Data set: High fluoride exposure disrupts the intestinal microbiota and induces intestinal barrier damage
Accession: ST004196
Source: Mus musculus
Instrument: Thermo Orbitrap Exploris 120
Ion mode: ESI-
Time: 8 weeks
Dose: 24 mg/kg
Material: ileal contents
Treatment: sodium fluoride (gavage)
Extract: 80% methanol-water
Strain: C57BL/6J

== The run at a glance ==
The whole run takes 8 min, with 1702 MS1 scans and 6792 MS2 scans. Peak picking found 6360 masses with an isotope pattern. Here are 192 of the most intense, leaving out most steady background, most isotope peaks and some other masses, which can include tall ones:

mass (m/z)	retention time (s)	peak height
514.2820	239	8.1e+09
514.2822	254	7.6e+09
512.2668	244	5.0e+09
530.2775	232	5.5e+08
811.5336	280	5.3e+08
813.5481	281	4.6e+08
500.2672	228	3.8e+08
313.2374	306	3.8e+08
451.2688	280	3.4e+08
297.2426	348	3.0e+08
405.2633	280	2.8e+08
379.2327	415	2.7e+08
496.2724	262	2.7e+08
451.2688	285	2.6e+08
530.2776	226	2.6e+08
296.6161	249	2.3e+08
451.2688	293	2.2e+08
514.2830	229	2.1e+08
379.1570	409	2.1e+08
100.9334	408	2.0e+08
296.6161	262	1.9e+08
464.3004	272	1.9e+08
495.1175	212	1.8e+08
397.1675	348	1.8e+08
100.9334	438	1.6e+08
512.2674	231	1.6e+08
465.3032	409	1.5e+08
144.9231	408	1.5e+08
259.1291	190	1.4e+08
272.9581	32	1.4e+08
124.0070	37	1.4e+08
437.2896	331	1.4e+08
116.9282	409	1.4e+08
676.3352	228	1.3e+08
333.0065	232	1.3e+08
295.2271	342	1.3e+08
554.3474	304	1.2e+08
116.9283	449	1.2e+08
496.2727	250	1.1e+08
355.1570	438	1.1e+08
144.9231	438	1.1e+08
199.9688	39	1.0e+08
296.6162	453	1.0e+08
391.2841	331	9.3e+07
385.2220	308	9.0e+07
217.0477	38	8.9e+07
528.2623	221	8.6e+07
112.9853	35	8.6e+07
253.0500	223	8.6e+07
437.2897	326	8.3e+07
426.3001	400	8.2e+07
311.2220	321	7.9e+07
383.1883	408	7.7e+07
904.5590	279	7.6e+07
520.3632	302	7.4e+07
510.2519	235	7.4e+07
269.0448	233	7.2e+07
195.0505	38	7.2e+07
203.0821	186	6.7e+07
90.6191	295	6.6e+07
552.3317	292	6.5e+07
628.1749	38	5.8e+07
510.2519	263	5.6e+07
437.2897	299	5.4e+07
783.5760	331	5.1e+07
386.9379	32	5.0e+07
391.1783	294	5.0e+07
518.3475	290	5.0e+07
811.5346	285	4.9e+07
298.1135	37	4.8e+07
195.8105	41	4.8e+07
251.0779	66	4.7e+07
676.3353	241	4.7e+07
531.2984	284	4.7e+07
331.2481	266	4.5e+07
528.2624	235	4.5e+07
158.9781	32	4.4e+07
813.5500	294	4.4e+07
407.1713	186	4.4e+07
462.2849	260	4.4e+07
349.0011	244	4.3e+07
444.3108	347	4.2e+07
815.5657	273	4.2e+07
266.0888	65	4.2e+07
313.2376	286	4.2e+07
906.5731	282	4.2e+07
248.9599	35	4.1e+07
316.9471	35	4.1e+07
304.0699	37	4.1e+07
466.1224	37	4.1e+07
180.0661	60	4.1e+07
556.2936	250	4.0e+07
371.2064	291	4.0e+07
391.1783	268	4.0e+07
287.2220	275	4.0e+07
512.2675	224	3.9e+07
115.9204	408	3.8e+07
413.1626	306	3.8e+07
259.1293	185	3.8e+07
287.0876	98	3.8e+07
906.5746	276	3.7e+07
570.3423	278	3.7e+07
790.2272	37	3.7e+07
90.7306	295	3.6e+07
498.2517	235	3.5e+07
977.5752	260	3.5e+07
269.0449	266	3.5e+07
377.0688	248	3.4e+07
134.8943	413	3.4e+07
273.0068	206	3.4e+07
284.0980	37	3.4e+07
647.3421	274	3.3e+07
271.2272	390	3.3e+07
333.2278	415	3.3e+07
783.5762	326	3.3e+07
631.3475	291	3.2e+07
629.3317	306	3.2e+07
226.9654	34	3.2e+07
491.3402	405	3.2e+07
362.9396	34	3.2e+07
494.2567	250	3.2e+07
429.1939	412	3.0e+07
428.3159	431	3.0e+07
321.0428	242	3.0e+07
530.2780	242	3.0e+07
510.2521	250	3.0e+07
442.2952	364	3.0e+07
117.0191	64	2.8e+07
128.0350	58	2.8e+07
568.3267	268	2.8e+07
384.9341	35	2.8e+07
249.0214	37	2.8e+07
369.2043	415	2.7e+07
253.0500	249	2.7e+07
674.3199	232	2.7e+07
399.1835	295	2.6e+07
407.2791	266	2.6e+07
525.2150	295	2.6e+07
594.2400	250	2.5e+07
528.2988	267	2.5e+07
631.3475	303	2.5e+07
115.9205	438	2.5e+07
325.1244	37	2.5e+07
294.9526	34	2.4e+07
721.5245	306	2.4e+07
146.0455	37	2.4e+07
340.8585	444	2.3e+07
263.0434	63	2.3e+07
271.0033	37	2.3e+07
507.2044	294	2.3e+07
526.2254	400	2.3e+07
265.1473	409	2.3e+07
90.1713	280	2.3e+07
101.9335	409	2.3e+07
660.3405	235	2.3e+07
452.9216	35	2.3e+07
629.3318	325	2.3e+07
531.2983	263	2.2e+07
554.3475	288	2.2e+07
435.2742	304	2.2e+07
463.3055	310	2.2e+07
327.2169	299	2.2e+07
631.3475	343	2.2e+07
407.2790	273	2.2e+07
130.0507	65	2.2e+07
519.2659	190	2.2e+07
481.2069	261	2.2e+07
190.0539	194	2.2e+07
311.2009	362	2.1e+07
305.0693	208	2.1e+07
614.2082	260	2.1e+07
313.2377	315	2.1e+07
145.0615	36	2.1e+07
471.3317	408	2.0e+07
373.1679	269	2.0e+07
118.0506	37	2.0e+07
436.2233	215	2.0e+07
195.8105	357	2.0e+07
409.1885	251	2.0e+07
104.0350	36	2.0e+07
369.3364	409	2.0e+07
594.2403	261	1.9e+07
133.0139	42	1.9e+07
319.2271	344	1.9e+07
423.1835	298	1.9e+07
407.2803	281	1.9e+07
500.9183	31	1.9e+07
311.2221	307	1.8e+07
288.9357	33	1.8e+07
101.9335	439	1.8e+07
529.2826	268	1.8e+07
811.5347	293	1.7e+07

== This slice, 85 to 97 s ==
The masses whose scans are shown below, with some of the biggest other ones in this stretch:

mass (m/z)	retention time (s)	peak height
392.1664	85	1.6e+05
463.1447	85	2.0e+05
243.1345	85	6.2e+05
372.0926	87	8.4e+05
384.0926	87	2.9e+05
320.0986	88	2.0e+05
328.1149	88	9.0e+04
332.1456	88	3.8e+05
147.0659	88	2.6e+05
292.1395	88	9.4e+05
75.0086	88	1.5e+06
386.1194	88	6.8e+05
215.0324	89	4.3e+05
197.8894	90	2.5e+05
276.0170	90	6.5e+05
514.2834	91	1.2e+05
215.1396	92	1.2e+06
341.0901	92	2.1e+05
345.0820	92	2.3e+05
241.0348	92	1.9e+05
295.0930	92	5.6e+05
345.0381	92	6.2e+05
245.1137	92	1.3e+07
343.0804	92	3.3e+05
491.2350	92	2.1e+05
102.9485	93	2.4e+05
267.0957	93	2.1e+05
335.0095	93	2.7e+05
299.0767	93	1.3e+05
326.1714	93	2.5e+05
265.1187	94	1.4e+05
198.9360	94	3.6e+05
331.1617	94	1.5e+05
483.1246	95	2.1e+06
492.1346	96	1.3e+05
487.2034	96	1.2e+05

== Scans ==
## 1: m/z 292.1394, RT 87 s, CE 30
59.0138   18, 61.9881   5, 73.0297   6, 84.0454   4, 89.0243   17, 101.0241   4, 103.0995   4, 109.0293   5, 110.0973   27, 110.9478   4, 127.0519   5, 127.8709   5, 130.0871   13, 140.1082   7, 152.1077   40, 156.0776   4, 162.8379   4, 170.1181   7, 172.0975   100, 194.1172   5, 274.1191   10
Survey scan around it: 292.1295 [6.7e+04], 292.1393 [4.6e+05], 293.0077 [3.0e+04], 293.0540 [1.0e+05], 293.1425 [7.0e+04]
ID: Ion formula C12H22NO7-; adduct and structure open.
Assigned peaks:
59.0138 C2H3O2-
73.0297 C3H5O2-
89.0243 C3H5O3-
109.0293 C6H5O2-
110.0973 C7H12N-
130.0871 C6H12NO2-
140.1082 C8H14NO-
152.1077 C9H14NO-
170.1181 C9H16NO2-
172.0975 C8H14NO3-

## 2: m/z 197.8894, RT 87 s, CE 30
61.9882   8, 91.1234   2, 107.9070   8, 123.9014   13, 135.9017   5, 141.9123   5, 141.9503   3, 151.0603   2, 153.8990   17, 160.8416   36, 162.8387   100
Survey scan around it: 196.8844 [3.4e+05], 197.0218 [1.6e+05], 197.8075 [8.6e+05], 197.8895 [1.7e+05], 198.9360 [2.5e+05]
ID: Reads as inorganic or metal-containing ion. The spectrum may be mixed.

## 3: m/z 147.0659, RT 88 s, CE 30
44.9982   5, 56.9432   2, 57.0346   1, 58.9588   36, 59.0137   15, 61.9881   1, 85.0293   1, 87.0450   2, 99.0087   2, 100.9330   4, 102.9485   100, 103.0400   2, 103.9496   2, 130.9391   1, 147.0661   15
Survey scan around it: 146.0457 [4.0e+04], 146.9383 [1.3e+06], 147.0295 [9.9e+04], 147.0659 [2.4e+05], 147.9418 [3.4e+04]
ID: Ion formula C6H11O4-; adduct and structure open. This ion alone may not settle the call. Some main peaks are unassigned, so the spectrum may be mixed. The spectrum may be mixed.

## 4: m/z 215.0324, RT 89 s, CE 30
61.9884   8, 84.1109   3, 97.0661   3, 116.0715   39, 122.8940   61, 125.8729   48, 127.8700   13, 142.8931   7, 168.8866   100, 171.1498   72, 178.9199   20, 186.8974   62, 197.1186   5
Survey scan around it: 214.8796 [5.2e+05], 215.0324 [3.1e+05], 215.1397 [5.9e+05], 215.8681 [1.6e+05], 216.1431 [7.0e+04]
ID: Reads as inorganic or metal-containing ion. The spectrum may be mixed.

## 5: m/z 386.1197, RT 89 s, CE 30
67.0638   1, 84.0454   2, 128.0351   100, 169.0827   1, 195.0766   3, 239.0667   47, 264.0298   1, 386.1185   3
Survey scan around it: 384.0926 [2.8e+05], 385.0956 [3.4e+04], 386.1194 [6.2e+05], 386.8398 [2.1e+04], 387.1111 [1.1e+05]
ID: Ion formula C15H20N3O9-; adduct and structure open.
Assigned peaks:
128.0351 C5H6NO3-
239.0667 C10H11N2O5-
386.1185 C15H20N3O9- precursor

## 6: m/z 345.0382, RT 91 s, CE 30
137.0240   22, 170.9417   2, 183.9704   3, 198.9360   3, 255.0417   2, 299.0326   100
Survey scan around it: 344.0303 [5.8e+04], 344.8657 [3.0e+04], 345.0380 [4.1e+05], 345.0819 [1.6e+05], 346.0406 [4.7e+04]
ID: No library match. Candidate ion formulas, none certain: C14H14ClO8-, score 0.12. Losses from the precursor: CH2O2 to 299.0326.

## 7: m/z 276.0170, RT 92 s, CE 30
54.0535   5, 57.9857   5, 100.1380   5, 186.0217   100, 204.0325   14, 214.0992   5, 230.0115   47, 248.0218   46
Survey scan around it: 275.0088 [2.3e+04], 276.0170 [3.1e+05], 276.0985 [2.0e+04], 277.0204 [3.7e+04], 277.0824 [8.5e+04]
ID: Best ion formula, uncertain: C9H10NO7S-.
Assigned peaks:
186.0217 C7H8NO3S- loss of C2H2O4
204.0325 C7H10NO4S- loss of C2O3
230.0115 C8H8NO5S- loss of CH2O2

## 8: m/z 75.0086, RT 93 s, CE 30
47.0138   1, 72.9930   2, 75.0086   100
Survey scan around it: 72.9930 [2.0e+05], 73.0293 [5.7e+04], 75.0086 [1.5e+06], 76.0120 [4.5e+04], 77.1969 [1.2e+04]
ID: Ion formula C2H3O3-; adduct and structure open. A better scan would help confirm this.

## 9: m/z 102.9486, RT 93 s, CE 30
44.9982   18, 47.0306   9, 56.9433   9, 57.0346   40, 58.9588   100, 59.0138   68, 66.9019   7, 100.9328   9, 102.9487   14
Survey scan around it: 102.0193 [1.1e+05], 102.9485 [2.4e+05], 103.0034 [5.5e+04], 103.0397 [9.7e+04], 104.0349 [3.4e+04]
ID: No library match. No formula scored well. Losses from the precursor: CO2 to 58.9588.

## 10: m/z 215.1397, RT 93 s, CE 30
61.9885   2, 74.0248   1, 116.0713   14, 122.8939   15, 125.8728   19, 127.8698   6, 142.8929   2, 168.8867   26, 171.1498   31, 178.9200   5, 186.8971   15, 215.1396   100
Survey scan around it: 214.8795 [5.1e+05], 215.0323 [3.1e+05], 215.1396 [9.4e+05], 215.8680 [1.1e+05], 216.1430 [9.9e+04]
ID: Tentatively Valylvaline, CC(C)C(N)C(=O)NC(C(=O)O)C(C)C or a related isomer (C10H20N2O3, [M-H]-). The spectrum may be mixed.

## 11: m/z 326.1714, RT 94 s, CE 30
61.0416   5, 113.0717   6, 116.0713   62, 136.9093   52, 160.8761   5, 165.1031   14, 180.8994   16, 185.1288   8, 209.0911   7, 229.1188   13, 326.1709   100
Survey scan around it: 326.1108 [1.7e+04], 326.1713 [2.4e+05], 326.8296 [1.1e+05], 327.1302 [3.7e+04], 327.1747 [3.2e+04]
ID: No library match. No formula scored well. Low-mass fragments fit 165.1031 C9H13N2O-, 116.0713 C5H10NO2-, 113.0717 C5H9N2O-.

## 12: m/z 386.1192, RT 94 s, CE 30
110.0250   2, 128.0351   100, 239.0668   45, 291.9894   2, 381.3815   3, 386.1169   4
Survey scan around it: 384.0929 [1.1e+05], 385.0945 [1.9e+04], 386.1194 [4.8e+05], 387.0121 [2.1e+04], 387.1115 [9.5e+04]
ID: Ion formula C15H20N3O9-; adduct and structure open. A better scan would help confirm this.
Assigned peaks:
128.0351 C5H6NO3-
239.0668 C10H11N2O5-
386.1169 C15H20N3O9- precursor

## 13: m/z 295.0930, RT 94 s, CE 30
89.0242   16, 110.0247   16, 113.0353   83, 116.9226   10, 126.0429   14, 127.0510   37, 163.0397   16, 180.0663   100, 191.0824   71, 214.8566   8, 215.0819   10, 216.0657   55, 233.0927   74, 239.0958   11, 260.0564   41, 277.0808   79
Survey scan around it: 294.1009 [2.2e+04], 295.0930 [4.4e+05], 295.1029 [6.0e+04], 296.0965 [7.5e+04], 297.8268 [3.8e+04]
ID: [M-H]- of C13H16N2O6; probably Aspartyltyrosine, NC(CC(=O)O)C(=O)NC(Cc1ccc(O)cc1)C(=O)O or a near isomer.
Assigned peaks:
89.0242 C3H5O3-
110.0247 C5H4NO2-
113.0353 C4H5N2O2-
126.0429 C5H6N2O2-•
127.0510 C5H7N2O2-
163.0397 C9H7O3-
180.0663 C9H10NO3-
191.0824 C10H11N2O2-
215.0819 C12H11N2O2- loss of CH4O4
216.0657 C12H10NO3- loss of CH5NO3
233.0927 C12H13N2O3- loss of CH2O3
260.0564 C13H10NO5- loss of H2O + NH3

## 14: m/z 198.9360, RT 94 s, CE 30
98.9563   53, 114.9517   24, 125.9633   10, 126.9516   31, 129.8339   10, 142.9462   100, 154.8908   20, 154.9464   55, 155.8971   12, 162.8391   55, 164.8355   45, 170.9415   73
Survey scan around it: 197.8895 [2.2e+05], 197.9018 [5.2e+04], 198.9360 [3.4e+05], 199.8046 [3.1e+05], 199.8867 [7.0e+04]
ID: Reads as inorganic or metal-containing ion.

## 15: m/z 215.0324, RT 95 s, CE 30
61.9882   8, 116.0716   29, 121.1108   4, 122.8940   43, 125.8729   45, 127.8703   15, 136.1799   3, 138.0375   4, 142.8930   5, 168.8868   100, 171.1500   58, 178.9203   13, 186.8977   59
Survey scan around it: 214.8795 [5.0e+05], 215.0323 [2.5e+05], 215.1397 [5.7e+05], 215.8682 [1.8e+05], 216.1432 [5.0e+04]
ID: Reads as inorganic or metal-containing ion. The spectrum may be mixed.

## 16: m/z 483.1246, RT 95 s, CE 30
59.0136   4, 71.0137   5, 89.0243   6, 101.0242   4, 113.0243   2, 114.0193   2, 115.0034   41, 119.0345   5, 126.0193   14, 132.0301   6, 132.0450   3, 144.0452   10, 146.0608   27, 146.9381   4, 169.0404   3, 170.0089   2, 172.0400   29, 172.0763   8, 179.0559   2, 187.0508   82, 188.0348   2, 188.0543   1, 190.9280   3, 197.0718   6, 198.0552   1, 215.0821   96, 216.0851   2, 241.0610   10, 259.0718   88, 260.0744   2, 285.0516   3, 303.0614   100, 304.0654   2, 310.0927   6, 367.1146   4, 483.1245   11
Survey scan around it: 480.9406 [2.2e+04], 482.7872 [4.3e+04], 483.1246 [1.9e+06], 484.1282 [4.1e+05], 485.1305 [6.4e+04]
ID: Tentatively O=C(O)CC(NC(=O)CC1(OC2OC(CO)C(O)C(O)C2O)C(=O)Nc2ccccc21)C(=O)O or a related isomer (C20H24N2O12, [M-H]-).
Assigned peaks:
59.0136 C2H3O2-
71.0137 C3H3O2-
89.0243 C3H5O3-
115.0034 C4H3O4-
119.0345 C4H7O4-
126.0193 C5H4NO3-
132.0301 C4H6NO4-
144.0452 C9H6NO-
146.0608 C9H8NO-
172.0400 C10H6NO2-
172.0763 C11H10NO-
187.0508 C10H7N2O2-
197.0718 C12H9N2O-
215.0821 C12H11N2O2-
241.0610 C13H9N2O3-
259.0718 C13H11N2O4-
303.0614 C14H11N2O6-
310.0927 C14H16NO7-
483.1245 C20H23N2O12- precursor

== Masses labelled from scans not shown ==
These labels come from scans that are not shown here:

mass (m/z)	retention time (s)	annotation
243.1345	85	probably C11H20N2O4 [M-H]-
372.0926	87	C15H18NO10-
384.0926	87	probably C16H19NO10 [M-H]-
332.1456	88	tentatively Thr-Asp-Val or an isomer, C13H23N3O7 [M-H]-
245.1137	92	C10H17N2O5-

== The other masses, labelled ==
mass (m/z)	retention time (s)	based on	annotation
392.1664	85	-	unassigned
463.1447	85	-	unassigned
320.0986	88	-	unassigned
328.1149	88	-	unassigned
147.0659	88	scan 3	probably C6H11O4- (the spectrum may be mixed)
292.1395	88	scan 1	C12H22NO7-
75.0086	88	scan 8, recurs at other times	probably C2H3O3- (perhaps background, or a peak's tail)
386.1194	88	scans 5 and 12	C15H20N3O9-
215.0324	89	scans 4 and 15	probably an inorganic or metal-containing ion
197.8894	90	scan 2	probably an inorganic or metal-containing ion
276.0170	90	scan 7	tentatively C9H10NO7S-
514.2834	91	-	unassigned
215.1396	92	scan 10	tentatively Valylvaline or an isomer, C10H20N2O3 [M-H]- (the spectrum may be mixed)
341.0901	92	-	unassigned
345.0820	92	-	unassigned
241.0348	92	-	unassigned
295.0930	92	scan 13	likely Aspartyltyrosine or an isomer, C13H16N2O6 [M-H]-
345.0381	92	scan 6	unassigned
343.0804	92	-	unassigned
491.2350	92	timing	probably [2M-H]- of the molecule that gives 245.1137 (C10H18N2O5)
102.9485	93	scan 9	unassigned
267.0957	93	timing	probably [M+Na-2H]- of the molecule that gives 245.1137 (C10H18N2O5)
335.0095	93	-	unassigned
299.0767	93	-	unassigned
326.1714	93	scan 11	unassigned
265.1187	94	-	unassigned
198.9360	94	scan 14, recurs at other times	probably an inorganic or metal-containing ion (perhaps background, or a peak's tail)
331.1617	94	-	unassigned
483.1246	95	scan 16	tentatively O=C(O)CC(NC(=O)CC1(OC2OC(CO)C(O)C(O)C2O)C(=O)Nc2ccccc21)C(=O)O or an isomer, C20H24N2O12 [M-H]-
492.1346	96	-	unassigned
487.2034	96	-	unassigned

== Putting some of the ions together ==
- At 92 s, 3 masses probably come from one molecule, C10H18N2O5: 245.1137 [M-H]-, 267.0957 [M+Na-2H]- and 491.2350 [2M-H]-.